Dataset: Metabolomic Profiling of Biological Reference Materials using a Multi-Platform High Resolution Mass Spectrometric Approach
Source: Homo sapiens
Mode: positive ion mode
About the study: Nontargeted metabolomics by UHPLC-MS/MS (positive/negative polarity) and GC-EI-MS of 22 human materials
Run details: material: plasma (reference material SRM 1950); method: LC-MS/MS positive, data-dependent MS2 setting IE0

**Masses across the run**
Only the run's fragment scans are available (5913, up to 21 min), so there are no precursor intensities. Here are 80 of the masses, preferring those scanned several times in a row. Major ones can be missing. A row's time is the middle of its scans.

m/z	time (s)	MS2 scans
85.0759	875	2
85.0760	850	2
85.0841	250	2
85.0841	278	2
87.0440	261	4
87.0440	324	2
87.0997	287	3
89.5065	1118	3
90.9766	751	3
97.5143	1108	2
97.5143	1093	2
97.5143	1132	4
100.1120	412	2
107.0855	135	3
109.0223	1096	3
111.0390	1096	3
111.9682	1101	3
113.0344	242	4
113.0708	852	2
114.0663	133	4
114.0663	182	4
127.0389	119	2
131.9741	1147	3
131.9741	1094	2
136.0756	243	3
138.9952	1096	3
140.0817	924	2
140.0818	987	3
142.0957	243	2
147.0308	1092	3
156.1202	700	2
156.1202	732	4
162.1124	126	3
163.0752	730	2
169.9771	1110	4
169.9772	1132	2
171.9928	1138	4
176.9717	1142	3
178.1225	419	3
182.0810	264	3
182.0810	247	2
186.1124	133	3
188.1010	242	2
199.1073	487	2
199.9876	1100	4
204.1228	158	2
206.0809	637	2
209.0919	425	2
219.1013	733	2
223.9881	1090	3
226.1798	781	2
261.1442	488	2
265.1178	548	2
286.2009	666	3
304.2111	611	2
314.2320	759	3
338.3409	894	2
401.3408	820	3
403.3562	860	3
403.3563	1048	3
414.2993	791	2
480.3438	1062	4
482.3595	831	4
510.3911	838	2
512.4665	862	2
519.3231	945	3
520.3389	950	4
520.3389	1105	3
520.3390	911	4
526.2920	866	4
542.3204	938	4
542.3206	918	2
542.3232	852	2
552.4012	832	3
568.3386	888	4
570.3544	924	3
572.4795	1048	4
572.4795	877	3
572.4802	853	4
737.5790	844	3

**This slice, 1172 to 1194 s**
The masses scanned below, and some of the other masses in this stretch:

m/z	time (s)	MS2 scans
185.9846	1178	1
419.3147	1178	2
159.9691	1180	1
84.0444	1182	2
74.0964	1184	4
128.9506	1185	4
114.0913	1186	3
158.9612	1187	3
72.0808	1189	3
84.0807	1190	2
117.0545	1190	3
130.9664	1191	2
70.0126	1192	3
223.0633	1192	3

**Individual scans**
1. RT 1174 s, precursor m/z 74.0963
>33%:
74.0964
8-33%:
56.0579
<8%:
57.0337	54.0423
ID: Composition C4H12N+; not identified further.

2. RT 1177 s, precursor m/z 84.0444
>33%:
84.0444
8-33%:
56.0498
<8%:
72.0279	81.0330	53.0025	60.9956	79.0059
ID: Likely formula C4H5NO ([M+H]+, ion C4H6NO+).
Assigned peaks:
53.0025 C3HO+
56.0498 C3H6N+
84.0444 C4H6NO+ precursor

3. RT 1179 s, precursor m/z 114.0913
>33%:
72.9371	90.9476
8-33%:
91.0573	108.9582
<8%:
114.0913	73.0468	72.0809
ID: Composition C6H12NO+; not identified further. Another ion of the same compound would help confirm this. Much of the strong signal is not assigned to this ion.

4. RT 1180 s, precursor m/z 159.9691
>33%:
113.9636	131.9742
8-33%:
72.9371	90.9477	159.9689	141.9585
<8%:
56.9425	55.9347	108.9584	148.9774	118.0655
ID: Reads as inorganic or metal-containing ion.

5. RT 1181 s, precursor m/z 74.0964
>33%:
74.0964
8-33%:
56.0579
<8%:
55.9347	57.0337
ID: Composition C4H12N+; not identified further.

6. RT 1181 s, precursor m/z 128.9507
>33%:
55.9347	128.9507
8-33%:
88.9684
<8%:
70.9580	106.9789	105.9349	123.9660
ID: Reads as inorganic or metal-containing ion.

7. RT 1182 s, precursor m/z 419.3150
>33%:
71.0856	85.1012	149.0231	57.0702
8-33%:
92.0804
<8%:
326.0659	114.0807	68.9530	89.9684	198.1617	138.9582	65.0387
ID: Likely formula C26H42O4 ([M+H]+, ion C26H43O4+). Class: Benzene and substituted derivatives.
Assigned peaks:
57.0702 C4H9+
65.0387 C5H5+
71.0856 C5H11+
85.1012 C6H13+
149.0231 C8H5O3+

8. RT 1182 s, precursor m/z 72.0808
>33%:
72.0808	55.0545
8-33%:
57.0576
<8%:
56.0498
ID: Likely formula C4H9N ([M+H]+, ion C4H10N+).
Assigned peaks:
55.0545 C4H7+
72.0808 C4H10N+ precursor
Ranked candidates:
Pyrrolidine, C1CCNC1 as [M+H]+ 12%
1-amino-2-methylpropan-2-ol, CC(C)(O)CN as [M+H-H2O]+ 5%
not listed 83%

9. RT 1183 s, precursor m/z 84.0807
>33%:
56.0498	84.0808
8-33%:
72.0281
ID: Likely formula C5H9N ([M+H]+, ion C5H10N+).
Assigned peaks:
56.0498 C3H6N+
84.0808 C5H10N+ precursor

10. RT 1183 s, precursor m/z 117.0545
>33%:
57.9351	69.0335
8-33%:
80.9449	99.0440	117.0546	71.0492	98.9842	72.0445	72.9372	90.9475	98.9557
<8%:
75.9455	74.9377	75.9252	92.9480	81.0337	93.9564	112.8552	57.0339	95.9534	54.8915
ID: Likely formula C5H8O3 ([M+H]+, ion C5H9O3+).

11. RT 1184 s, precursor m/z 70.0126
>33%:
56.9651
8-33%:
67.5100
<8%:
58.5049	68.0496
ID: Reads as inorganic or metal-containing ion. This scan alone may not settle the call.

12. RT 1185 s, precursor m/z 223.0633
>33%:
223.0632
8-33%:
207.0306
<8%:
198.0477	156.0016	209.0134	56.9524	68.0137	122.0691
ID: Reads as siloxane background ion.

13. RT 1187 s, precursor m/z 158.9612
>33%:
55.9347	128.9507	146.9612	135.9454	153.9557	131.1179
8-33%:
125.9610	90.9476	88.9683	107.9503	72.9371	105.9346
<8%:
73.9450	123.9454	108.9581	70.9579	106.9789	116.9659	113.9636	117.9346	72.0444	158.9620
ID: Reads as inorganic or metal-containing ion.

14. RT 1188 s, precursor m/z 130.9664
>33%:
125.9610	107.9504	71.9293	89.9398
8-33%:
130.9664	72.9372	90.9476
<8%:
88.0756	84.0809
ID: Reads as inorganic or metal-containing ion.

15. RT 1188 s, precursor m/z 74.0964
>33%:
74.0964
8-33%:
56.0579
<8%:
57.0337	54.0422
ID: Composition C4H12N+; not identified further.

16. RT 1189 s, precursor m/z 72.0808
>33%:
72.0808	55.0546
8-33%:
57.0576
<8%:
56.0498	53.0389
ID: Likely formula C4H9N ([M+H]+, ion C4H10N+).
Assigned peaks:
55.0546 C4H7+
72.0808 C4H10N+ precursor
Ranked candidates:
Pyrrolidine, C1CCNC1 as [M+H]+ 25%
1-amino-2-methylpropan-2-ol, CC(C)(O)CN as [M+H-H2O]+ 5%
not listed 70%

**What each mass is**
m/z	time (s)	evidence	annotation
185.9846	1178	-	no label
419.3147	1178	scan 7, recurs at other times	probably C26H42O4 [M+H]+ (perhaps background, or a peak's tail)
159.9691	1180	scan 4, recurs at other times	probably an inorganic or metal-containing ion (perhaps background, or a peak's tail)
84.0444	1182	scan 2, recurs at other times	probably C4H5NO [M+H]+ (perhaps background, or a peak's tail)
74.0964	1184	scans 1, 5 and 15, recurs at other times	probably C4H12N+ (perhaps background, or a peak's tail)
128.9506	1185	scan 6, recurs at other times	probably an inorganic or metal-containing ion (perhaps background, or a peak's tail)
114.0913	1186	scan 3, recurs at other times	probably C6H12NO+ (the spectrum may be mixed) (perhaps background, or a peak's tail)
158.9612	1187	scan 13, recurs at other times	probably an inorganic or metal-containing ion (perhaps background, or a peak's tail)
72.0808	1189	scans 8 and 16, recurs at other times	probably C4H9N [M+H]+ (perhaps background, or a peak's tail)
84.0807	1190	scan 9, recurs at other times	probably C5H9N [M+H]+ (perhaps background, or a peak's tail)
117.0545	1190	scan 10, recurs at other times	probably C5H8O3 [M+H]+ (perhaps background, or a peak's tail)
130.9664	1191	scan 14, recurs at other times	probably an inorganic or metal-containing ion (perhaps background, or a peak's tail)
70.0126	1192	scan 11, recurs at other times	probably an inorganic or metal-containing ion (perhaps background, or a peak's tail)
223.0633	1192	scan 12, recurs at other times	probably a siloxane background ion (perhaps background, or a peak's tail)